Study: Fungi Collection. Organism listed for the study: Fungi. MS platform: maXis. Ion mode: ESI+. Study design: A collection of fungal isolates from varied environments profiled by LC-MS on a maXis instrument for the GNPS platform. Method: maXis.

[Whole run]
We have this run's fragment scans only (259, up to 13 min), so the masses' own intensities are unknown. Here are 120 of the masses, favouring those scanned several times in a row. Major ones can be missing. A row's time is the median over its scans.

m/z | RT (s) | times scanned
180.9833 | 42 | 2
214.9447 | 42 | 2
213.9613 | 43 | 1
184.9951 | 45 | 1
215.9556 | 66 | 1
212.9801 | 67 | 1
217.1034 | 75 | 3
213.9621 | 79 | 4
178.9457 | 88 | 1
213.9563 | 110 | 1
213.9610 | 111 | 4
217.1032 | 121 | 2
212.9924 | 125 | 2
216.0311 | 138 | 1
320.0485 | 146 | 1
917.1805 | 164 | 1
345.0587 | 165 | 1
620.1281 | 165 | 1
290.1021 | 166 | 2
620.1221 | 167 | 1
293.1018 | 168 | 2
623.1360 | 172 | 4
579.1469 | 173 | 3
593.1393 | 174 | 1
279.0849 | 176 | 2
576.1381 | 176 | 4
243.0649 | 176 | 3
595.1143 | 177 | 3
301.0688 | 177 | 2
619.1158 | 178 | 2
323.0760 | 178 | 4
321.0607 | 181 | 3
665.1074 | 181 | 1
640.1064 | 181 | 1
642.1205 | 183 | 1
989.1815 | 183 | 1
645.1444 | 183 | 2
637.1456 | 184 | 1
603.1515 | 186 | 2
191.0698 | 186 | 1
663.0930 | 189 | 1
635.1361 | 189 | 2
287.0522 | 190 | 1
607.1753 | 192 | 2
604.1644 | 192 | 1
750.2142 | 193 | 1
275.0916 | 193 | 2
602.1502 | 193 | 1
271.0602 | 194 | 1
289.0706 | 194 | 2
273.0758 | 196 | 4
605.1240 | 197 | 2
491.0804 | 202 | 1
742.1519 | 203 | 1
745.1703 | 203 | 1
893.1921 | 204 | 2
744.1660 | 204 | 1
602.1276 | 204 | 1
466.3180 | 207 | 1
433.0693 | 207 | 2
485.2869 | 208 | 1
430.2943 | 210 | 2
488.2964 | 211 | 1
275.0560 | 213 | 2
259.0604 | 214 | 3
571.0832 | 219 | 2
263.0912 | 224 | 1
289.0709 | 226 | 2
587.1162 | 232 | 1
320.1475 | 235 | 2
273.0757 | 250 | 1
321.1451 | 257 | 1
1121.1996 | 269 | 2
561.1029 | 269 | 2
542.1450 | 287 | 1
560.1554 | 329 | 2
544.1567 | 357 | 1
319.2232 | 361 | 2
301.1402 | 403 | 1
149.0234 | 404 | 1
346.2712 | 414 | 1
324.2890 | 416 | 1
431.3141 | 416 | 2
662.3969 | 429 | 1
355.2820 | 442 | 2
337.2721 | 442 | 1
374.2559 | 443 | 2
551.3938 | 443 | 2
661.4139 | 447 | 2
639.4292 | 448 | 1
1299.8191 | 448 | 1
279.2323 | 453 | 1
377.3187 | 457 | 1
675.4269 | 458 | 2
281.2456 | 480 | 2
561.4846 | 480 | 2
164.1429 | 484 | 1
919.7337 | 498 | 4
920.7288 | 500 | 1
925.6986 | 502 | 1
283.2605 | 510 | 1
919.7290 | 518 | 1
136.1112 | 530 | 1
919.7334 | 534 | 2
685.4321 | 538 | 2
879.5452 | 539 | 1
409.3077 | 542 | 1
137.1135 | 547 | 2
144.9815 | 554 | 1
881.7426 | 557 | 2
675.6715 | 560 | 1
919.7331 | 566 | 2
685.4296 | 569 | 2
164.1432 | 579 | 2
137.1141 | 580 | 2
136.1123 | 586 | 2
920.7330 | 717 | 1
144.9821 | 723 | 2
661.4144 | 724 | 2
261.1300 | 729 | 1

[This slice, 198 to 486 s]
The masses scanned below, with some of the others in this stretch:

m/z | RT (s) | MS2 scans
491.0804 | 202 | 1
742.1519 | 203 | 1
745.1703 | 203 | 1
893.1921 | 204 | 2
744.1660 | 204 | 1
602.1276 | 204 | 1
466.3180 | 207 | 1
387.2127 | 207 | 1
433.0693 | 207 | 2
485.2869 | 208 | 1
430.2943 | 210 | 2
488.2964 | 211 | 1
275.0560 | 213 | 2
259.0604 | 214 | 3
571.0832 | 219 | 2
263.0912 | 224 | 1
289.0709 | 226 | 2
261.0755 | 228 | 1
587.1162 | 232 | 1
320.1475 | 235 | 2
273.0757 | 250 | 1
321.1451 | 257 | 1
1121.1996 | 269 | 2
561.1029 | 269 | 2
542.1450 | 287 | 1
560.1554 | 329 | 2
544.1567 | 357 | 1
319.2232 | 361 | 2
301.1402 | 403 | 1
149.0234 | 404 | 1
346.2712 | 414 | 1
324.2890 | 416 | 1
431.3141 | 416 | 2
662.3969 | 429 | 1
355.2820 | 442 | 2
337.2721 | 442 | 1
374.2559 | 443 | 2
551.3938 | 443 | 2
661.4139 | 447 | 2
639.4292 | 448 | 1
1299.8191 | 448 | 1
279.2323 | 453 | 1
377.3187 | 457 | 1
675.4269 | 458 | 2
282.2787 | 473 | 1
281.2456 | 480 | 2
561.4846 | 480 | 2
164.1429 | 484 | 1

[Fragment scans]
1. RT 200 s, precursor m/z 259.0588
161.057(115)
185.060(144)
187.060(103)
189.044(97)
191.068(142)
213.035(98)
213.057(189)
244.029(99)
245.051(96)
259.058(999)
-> Best ion formula, uncertain: C14H11O5+.

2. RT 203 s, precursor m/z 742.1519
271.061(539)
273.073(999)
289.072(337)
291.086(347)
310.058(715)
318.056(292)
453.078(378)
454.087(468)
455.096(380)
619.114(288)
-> Formula candidates: C41H28NO13+ 0.09.

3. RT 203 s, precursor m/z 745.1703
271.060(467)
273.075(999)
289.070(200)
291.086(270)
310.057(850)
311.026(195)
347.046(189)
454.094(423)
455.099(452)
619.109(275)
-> Formula candidates: C33H33N2O18+ 0.08.

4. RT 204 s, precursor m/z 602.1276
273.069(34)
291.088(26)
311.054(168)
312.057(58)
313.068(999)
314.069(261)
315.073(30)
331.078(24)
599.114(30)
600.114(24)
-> Formula candidates: C31H24NO12+ 0.12.

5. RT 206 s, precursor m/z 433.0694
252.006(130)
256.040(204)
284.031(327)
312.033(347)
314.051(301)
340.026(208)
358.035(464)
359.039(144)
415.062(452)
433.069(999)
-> Formula candidates: C16H15F2N2O10+ 0.23. Mass differences fit H2O to 415.062, C2H5NO2 to 358.035.

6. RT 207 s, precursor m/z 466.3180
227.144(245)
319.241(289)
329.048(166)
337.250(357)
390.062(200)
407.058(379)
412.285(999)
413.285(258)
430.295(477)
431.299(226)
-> Tentatively glycocholic acid, CC(CCC(=O)NCC(=O)O)C1CCC2C3C(O)CC4CC(O)CCC4(C)C3CC(O)C12C or a related isomer (C26H43NO6, [M+H]+).
Chance of each structure for C26H43NO6 [M+H]+: glycocholic acid, CC(CCC(=O)NCC(=O)O)C1CCC2C3C(O)CC4CC(O)CCC4(C)C3CC(O)C12C (7%) | glycohyocholic acid, CC(CCC(=O)NCC(=O)O)C1CCC2C3C(O)C(O)C4CC(O)CCC4(C)C3CCC12C (6%) | CC(CCC(=O)NCC(=O)O)C1CCC2C3CC(O)C4C(O)CCCC4(C)C3CC(O)C12C (5%) | CC(CCC(=O)NCC(=O)O)C1CCC2C3(O)CCC4CC(O)CCC4(C)C3CC(O)C12C (4%) | CC(CCC(=O)NCC(=O)O)C1CCC2C3CC(O)C4(O)CC(O)CCC4(C)C3CCC12C (3%) | other (75%)
Assigned peaks: 227.144 C16H19O+ | 319.241 C24H31+ | 337.250 C24H33O+ | 412.285 C26H38NO3+ (loss of 3 H2O) | 430.295 C26H40NO4+ (loss of 2 H2O)

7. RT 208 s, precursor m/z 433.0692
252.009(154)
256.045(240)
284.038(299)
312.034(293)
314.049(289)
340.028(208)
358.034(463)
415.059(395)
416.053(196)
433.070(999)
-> Mass differences fit H2O to 415.059.

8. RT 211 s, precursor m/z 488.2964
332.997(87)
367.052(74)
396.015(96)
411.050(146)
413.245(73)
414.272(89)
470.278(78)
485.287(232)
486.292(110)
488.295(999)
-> Appears at about the same time as scan 6, and together they fit one molecule, C26H43NO6, as [M+H]+ there and [M+Na]+ here. The ion is then C26H43NNaO6+.

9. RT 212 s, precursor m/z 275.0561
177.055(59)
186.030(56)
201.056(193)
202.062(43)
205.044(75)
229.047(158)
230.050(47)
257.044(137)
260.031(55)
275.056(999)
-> Ion formula C14H11O6+; adduct and structure open.
Chance of each structure for C14H10O6 [M+H]+: Swertianin, COc1cc(O)c2c(=O)c3c(O)c(O)ccc3oc2c1 (7%) | 4-Hydroxyalternariol, Cc1cc(O)c(O)c2oc(=O)c3c(O)cc(O)cc3c12 (4%) | other (89%)
Assigned peaks: 177.055 C10H9O3+ (loss of C4H2O3) | 201.056 C12H9O3+ (loss of C2H2O3) | 229.047 C13H9O4+ (loss of CH2O2) | 257.044 C14H9O5+ (loss of H2O) | 275.056 C14H11O6+ precursor

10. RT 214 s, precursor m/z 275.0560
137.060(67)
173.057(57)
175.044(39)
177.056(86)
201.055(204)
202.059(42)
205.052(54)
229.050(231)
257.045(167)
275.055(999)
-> Ion formula C14H11O6+; adduct and structure open.
Assigned peaks: 177.056 C10H9O3+ (loss of C4H2O3) | 201.055 C12H9O3+ (loss of C2H2O3) | 229.050 C13H9O4+ (loss of CH2O2) | 257.045 C14H9O5+ (loss of H2O) | 275.055 C14H11O6+ precursor

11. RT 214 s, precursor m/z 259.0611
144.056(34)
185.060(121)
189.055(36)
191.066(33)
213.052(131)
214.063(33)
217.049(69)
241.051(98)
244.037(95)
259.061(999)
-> Likely formula C14H10O5 ([M+H]+, ion C14H11O5+).

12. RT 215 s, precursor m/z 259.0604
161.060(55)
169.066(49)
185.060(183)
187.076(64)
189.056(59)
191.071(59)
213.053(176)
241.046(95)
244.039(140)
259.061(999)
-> Ion formula C14H11O5+; adduct and structure open.
Chance of each structure for C14H10O5 [M+H]+: Norlichexanthone, Cc1cc(O)cc2oc3cc(O)cc(O)c3c(=O)c12 (11%) | Alternariol, Cc1cc(O)cc2oc(=O)c3c(O)cc(O)cc3c12 (11%) | Norrubrofusarin, Cc1cc(O)c2c(O)c3c(O)cc(=O)cc3cc2o1 (4%) | 3,8,10-trihydroxy-1-methylbenzo[c]chromen-6-one, Cc1cc(O)cc2oc(=O)c3cc(O)cc(O)c3c12 (4%) | other (70%)
Assigned peaks: 161.060 C10H9O2+ (loss of C4H2O3) | 169.066 C12H9O+ (loss of C2H2O4) | 185.060 C12H9O2+ (loss of C2H2O3) | 187.076 C12H11O2+ (loss of C2O3) | 189.056 C11H9O3+ (loss of C3H2O2) | 213.053 C13H9O3+ (loss of CH2O2) | 259.061 C14H11O5+ precursor

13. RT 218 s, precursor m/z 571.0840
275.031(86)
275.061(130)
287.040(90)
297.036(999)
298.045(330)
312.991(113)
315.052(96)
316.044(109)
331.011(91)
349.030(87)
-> Formula candidates: C23H24O15P+ 0.12.

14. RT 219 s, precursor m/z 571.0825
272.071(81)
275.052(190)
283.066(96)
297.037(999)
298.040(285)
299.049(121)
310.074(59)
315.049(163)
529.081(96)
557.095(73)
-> Formula candidates: C28H20NaO12+ 0.25.

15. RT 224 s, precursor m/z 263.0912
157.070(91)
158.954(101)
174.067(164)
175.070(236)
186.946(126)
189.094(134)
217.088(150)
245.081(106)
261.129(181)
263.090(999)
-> Best ion formula, uncertain: C14H15O5+.

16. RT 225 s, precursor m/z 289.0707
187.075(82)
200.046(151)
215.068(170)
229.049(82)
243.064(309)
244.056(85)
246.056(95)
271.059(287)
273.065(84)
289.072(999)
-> Likely formula C15H12O6 ([M+H]+, ion C15H13O6+).

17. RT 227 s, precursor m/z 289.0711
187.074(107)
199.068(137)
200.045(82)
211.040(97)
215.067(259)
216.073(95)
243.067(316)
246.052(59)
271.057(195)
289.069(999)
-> Ion formula C15H13O6+; adduct and structure open.

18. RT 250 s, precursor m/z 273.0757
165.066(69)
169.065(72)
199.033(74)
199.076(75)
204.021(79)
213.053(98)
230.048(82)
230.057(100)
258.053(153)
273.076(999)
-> Likely formula C15H12O5 ([M+H]+, ion C15H13O5+).
Chance of each structure for C15H12O5 [M+H]+: alternariol monomethyl ether, COc1cc(O)c2c(=O)oc3cc(O)cc(C)c3c2c1 (10%) | 3,10-dihydroxy-8-methoxy-1-methylbenzo[c]chromen-6-one, COc1cc(O)c2c(c1)c(=O)oc1cc(O)cc(C)c12 (4%) | 3,7-dihydroxy-9-methoxy-2-methylbenzo[c]chromen-6-one, COc1cc(O)c2c(=O)oc3cc(O)c(C)cc3c2c1 (3%) | other (83%)
Assigned peaks: 169.065 C12H9O+ | 199.076 C13H11O2+ (loss of C2H2O3) | 213.053 C13H9O3+ (loss of C2H4O2) | 273.076 C15H13O5+ precursor

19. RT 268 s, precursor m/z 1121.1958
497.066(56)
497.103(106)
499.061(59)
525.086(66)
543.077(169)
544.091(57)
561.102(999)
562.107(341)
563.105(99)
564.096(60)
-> Ion formula C58H41O24+; adduct and structure open. This ion alone may not settle the call. Some main peaks are unassigned, so the spectrum may be mixed.

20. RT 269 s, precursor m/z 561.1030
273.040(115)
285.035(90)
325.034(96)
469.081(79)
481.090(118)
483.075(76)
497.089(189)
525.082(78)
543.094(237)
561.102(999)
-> Likely formula C29H20O12 ([M+H]+, ion C29H21O12+).
Chance of each structure for C29H20O12 [M+H]+: Alternarlactone B, COc1cc(O)c2c(c1)C1=CC(=O)C3(O)Oc4c(O)cc5oc(=O)c6c(O)cc(OC)cc6c5c4C3C1(C)OC2=O (13%) | Verrulactone E, COc1cc(O)c2c(c1)C1=CC(=O)C3(O)c4c(OC)cc(O)c5c(=O)oc6cc(O)c(O)c(c6c45)C3C1(C)OC2=O (10%) | other (77%)
Assigned peaks: 273.040 C14H9O6+ | 325.034 C17H9O7+ | 481.090 C28H17O8+ (loss of CH4O4) | 483.075 C27H15O9+ (loss of C2H6O3) | 497.089 C28H17O9+ (loss of CH2O2 + H2O) | 525.082 C29H17O10+ (loss of 2 H2O) | 543.094 C29H19O11+ (loss of H2O) | 561.102 C29H21O12+ precursor

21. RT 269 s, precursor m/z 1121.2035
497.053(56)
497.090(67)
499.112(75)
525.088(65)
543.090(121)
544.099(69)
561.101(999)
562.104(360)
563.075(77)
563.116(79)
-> Elutes with scan 20, and the two masses fit one molecule, C29H20O12, as [M+H]+ there and [2M+H]+ here. So this ion is probably C58H41O24+.

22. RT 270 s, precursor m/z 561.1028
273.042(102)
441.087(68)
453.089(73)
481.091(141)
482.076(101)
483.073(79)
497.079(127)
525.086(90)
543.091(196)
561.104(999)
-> Best ion formula, uncertain: C29H21O12+.
Chance of each structure for C29H20O12 [M+H]+: Verrulactone E, COc1cc(O)c2c(c1)C1=CC(=O)C3(O)c4c(OC)cc(O)c5c(=O)oc6cc(O)c(O)c(c6c45)C3C1(C)OC2=O (10%) | Alternarlactone B, COc1cc(O)c2c(c1)C1=CC(=O)C3(O)Oc4c(O)cc5oc(=O)c6c(O)cc(OC)cc6c5c4C3C1(C)OC2=O (5%) | other (85%)
Assigned peaks: 481.091 C28H17O8+ (loss of CH4O4) | 483.073 C27H15O9+ (loss of C2H6O3) | 525.086 C29H17O10+ (loss of 2 H2O) | 543.091 C29H19O11+ (loss of H2O) | 561.104 C29H21O12+ precursor

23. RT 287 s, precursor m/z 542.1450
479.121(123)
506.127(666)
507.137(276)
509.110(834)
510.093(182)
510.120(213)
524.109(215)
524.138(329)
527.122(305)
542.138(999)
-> Formula candidates: C30H24NO9+ 0.63; C27H28NO9S+ 0.33. Top candidate: [M+H]+ of C30H23NO9. Assuming C30H24NO9+: assigned ions: 524.138 C30H22NO8+, 510.120 C29H20NO8+, 506.127 C30H20NO7+. Mass differences fit H2O to 524.138, CH4O to 510.120, 2 H2O to 506.127.

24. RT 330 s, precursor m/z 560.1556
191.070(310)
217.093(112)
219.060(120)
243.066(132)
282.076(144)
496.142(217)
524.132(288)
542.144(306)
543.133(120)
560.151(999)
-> Formula candidates: C18H30N3O17+ 0.39. Mass differences fit NH3 to 543.133, H2O to 542.144, 2 H2O to 524.132, CH2O2 + H2O to 496.142.

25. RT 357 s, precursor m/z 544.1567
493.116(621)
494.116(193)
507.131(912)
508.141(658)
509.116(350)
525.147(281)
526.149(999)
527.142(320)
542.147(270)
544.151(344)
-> Formula candidates: C21H31NNaO14+ 0.15. Mass differences fit H2O to 526.149, H2O + NH3 to 509.116.

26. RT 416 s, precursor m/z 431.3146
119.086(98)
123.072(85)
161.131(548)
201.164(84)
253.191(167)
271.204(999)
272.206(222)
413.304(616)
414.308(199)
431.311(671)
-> Likely formula C27H42O4 ([M+H]+, ion C27H43O4+). Class: Steroids and steroid derivatives.
Assigned peaks: 119.086 C9H11+ | 161.131 C12H17+ | 201.164 C15H21+ | 271.204 C19H27O+ | 413.304 C27H41O3+ (loss of H2O) | 431.311 C27H43O4+ precursor

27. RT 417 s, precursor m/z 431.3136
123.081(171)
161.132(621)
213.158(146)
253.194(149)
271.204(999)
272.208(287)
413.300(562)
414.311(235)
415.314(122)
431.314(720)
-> Likely formula C27H42O4 ([M+H]+, ion C27H43O4+).
Assigned peaks: 123.081 C8H11O+ | 161.132 C12H17+ | 253.194 C19H25+ | 271.204 C19H27O+ | 431.314 C27H43O4+ precursor

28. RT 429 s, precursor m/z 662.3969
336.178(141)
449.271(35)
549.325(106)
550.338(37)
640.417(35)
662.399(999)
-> Likely Enniatin B, CC(C)C1OC(=O)C(C(C)C)N(C)C(=O)C(C(C)C)OC(=O)C(C(C)C)N(C)C(=O)C(C(C)C)OC(=O)C(C(C)C)N(C)C1=O or a close isomer (C33H57N3O9, [M+Na]+).
Chance of each structure for C33H57N3O9 [M+Na]+: Enniatin B, CC(C)C1OC(=O)C(C(C)C)N(C)C(=O)C(C(C)C)OC(=O)C(C(C)C)N(C)C(=O)C(C(C)C)OC(=O)C(C(C)C)N(C)C1=O (48%) | Cordycecin A, CC(C)CC1NC(=O)C(C(C)C)OC(=O)C(CC(C)C)NC(=O)C(C(C)C)OC(=O)C(CC(C)C)NC(=O)C(C(C)C)OC1=O (6%) | other (46%)

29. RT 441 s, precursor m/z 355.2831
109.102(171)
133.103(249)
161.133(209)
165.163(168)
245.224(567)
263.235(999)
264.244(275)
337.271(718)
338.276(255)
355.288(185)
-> [M+H]+ of MG 18:2, C21H38O4.
Assigned peaks: 109.102 C8H13+ | 133.103 C10H13+ | 161.133 C12H17+ | 165.163 C12H21+ | 245.224 C18H29+ | 263.235 C18H31O+ (loss of C3H8O3) | 337.271 C21H37O3+ (loss of H2O) | 355.288 C21H39O4+ precursor

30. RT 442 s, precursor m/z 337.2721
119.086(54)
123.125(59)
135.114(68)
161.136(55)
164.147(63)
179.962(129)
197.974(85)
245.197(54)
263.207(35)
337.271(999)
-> Appears at about the same time as scan 29, and together they fit one molecule, C21H38O4, as [M+H]+ there and [M+H-H2O]+ here. So this ion is probably C21H37O3+.

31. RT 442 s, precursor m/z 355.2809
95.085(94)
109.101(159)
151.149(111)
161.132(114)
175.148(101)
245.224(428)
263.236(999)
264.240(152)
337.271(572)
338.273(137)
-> Likely formula C21H38O4 ([M+H]+, ion C21H39O4+). Class: Fatty Acyls.
Assigned peaks: 95.085 C7H11+ | 109.101 C8H13+ | 151.149 C11H19+ | 161.132 C12H17+ | 175.148 C13H19+ | 245.224 C18H29+ | 263.236 C18H31O+ (loss of C3H8O3) | 337.271 C21H37O3+ (loss of H2O)

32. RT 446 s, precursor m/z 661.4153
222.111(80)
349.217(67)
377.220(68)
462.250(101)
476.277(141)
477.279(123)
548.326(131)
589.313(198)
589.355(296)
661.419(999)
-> Likely formula C33H58N4O8 ([M+Na]+, ion C33H58N4NaO8+). Class: Peptidomimetics. This scan alone may not settle the call.
Chance of each structure for C33H58N4O8 [M+Na]+: CC(C)CC1NC(=O)C(C(C)C)NC(=O)CC(C)COC(=O)C(CC(C)C)N(C)C(=O)C(C(C)C)NC(=O)C(C(C)C)OC1=O (12%) | Sporidesmolide-I, CC(C)CC1N=C(O)C(C(C)C)N=C(O)C(C(C)C)OC(=O)C(CC(C)C)N(C)C(=O)C(C(C)C)N=C(O)C(C(C)C)OC1=O (4%) | other (84%)

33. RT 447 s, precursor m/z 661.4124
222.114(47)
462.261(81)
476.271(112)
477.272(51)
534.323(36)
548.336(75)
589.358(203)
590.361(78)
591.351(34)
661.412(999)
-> Likely formula C33H58N4O8 ([M+Na]+, ion C33H58N4NaO8+).
Chance of each structure for C33H58N4O8 [M+Na]+: CC(C)CC1NC(=O)C(C(C)C)NC(=O)CC(C)COC(=O)C(CC(C)C)N(C)C(=O)C(C(C)C)NC(=O)C(C(C)C)OC1=O (7%) | Sporidesmolide-I, CC(C)CC1N=C(O)C(C(C)C)N=C(O)C(C(C)C)OC(=O)C(CC(C)C)N(C)C(=O)C(C(C)C)N=C(O)C(C(C)C)OC1=O (5%) | other (88%)
Assigned peaks: 222.114 C12H16NO3+ | 661.412 C33H58N4NaO8+ precursor

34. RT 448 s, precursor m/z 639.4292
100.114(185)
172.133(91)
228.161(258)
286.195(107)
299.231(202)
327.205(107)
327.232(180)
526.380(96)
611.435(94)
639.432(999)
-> Appears at about the same time as scan 32, and the two masses fit one molecule, C33H58N4O8, as [M+Na]+ there and [M+H]+ here. So this ion is probably C33H59N4O8+.
Chance of each structure for C33H58N4O8 [M+H]+: Sporidesmolide-I, CC(C)CC1N=C(O)C(C(C)C)N=C(O)C(C(C)C)OC(=O)C(CC(C)C)N(C)C(=O)C(C(C)C)N=C(O)C(C(C)C)OC1=O (35%) | CC(C)CC1NC(=O)C(C(C)C)NC(=O)CC(C)COC(=O)C(CC(C)C)N(C)C(=O)C(C(C)C)NC(=O)C(C(C)C)OC1=O (13%) | other (52%)
Assigned peaks: 172.133 C9H18NO2+ | 228.161 C12H22NO3+ | 299.231 C16H31N2O3+ | 327.232 C22H31O2+ | 526.380 C28H52N3O6+ | 611.435 C32H59N4O7+ (loss of CO) | 639.432 C33H59N4O8+ precursor

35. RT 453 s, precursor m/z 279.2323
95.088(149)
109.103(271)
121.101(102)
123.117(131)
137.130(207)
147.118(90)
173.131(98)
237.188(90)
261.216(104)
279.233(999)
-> Ion formula C18H31O2+; adduct and structure open.

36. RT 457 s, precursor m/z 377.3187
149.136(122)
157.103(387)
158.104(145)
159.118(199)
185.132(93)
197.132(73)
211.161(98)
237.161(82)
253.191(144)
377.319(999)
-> Best ion formula, uncertain: C28H41+. This scan alone may not settle the call.

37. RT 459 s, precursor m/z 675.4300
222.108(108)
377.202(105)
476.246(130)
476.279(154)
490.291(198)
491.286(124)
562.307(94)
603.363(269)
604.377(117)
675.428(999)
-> Likely formula C34H60N4O8 ([M+Na]+, ion C34H60N4NaO8+). This scan alone may not settle the call.
Chance of each structure for C34H60N4O8 [M+Na]+: CC(C)CC1NC(=O)C(C(C)C)NC(=O)C(C(C)C)OC(=O)C(CC(C)C)N(C)C(=O)C(C(C)C)NC(=O)C(CC(C)C)OC1=O (4%) | Sporidesmolide II, CCC(C)C1N=C(O)C(C(C)C)OC(=O)C(CC(C)C)N(C)C(=O)C(C(C)C)N=C(O)C(C(C)C)OC(=O)C(CC(C)C)N=C1O (3%) | CC(C)CC1C(=O)OC(C(C)C)C(=O)NC(C(C)C)C(=O)N(C)C(CC(C)C)C(=O)OC(C(C)C)C(=O)NC(C(C)C)C(=O)N1C (in silico) (3%) | other (90%)
Assigned peaks: 476.279 C25H38N3O6+ | 562.307 C27H45N3NaO8+ | 603.363 C31H52N2NaO8+ (loss of C3H8N2) | 675.428 C34H60N4NaO8+ precursor

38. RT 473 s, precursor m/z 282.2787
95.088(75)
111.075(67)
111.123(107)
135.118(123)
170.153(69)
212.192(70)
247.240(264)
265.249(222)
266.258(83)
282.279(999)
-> Likely the lipid FA 18:1 amide (C18H35NO, [M+H]+).

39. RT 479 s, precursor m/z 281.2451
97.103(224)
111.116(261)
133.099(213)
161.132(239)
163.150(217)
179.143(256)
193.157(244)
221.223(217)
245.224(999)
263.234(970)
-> Ion formula C18H33O2+; adduct and structure open.
Assigned peaks: 97.103 C7H13+ | 111.116 C8H15+ | 179.143 C12H19O+ | 193.157 C13H21O+ (loss of C5H12O) | 245.224 C18H29+ (loss of 2 H2O)

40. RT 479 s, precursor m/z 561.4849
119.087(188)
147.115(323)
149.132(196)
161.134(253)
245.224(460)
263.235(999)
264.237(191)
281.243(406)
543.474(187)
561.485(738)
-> Ion formula C36H65O4+; adduct and structure open.
Assigned peaks: 119.087 C9H11+ | 149.132 C11H17+ | 161.134 C12H17+ | 245.224 C18H29+ | 263.235 C18H31O+ | 543.474 C36H63O3+ (loss of H2O) | 561.485 C36H65O4+ precursor

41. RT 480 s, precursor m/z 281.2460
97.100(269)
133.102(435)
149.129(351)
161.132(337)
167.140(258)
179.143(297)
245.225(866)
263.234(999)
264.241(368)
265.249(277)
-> Ion formula C18H33O2+; adduct and structure open.

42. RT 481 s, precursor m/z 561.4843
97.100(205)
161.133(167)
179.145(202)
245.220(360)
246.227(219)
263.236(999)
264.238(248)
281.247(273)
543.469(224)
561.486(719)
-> Ion formula C36H65O4+; adduct and structure open.
Assigned peaks: 97.100 C7H13+ | 161.133 C12H17+ | 263.236 C18H31O+ | 281.247 C18H33O2+ | 561.486 C36H65O4+ precursor

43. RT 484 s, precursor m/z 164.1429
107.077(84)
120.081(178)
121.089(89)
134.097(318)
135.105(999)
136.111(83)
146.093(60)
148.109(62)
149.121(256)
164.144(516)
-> Likely formula C11H17N ([M+H]+, ion C11H18N+).
Assigned peaks: 120.081 C8H10N+ (loss of C3H8) | 134.097 C9H12N+ (loss of C2H6) | 136.111 C9H14N+ (loss of C2H4) | 164.144 C11H18N+ precursor

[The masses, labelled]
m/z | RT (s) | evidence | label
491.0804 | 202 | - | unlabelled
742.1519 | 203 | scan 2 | unlabelled
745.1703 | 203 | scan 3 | unlabelled
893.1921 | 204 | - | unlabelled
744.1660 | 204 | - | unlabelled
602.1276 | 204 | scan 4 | unlabelled
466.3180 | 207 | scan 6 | tentatively glycocholic acid or an isomer, C26H43NO6 [M+H]+
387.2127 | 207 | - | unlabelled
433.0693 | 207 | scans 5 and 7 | unlabelled
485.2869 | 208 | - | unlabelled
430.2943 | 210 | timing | probably [M+H-2H2O]+ of the molecule that gives 466.3180 (tentatively glycocholic acid or an isomer)
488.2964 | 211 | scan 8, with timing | probably [M+Na]+ of the molecule that gives 466.3180 (tentatively glycocholic acid or an isomer)
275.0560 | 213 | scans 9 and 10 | C14H11O6+
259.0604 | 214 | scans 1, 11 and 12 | probably C14H10O5 [M+H]+
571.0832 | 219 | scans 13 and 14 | unlabelled
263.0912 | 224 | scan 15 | tentatively C14H15O5+
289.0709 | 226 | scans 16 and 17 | probably C15H12O6 [M+H]+
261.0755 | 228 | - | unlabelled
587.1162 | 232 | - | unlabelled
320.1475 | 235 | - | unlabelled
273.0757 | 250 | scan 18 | probably C15H12O5 [M+H]+
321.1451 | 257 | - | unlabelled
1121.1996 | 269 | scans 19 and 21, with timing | probably [2M+H]+ of the molecule that gives 561.1029 (C29H20O12)
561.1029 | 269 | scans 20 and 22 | probably C29H20O12 [M+H]+
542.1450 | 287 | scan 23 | unlabelled
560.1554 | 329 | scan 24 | unlabelled
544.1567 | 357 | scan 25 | unlabelled
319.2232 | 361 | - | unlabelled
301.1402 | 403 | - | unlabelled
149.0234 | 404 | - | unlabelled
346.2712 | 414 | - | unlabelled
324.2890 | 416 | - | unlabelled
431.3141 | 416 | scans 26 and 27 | probably C27H42O4 [M+H]+
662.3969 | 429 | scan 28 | likely Enniatin B or an isomer, C33H57N3O9 [M+Na]+
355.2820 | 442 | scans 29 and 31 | MG 18:2, C21H38O4 [M+H]+
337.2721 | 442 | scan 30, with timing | probably [M+H-H2O]+ of the molecule that gives 355.2820 (MG 18:2)
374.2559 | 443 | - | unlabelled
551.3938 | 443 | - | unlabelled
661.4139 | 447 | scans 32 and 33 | probably C33H58N4O8 [M+Na]+
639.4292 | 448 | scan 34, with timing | probably [M+H]+ of the molecule that gives 661.4139 (C33H58N4O8)
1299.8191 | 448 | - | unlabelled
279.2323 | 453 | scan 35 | probably C18H31O2+
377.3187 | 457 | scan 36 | tentatively C28H41+
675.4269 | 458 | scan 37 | probably C34H60N4O8 [M+Na]+
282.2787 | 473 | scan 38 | likely FA 18:1 amide, C18H35NO [M+H]+, usually a lab contaminant
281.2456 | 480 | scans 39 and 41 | C18H33O2+
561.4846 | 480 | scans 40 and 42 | C36H65O4+
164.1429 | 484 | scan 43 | probably C11H17N [M+H]+

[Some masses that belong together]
- At 207 s, 3 masses probably come from one molecule, tentatively glycocholic acid or an isomer (C26H43NO6): 466.3180 [M+H]+, 488.2964 [M+Na]+ and 430.2943 [M+H-2H2O]+.
- At 269 s, 2 masses probably come from one molecule, C29H20O12: 561.1029 [M+H]+ and 1121.1996 [2M+H]+.
- At 442 s, 2 masses probably come from one molecule, MG 18:2 (C21H38O4): 355.2820 [M+H]+ and 337.2721 [M+H-H2O]+.
- At 447 s, 2 masses probably come from one molecule, C33H58N4O8: 661.4139 [M+Na]+ and 639.4292 [M+H]+.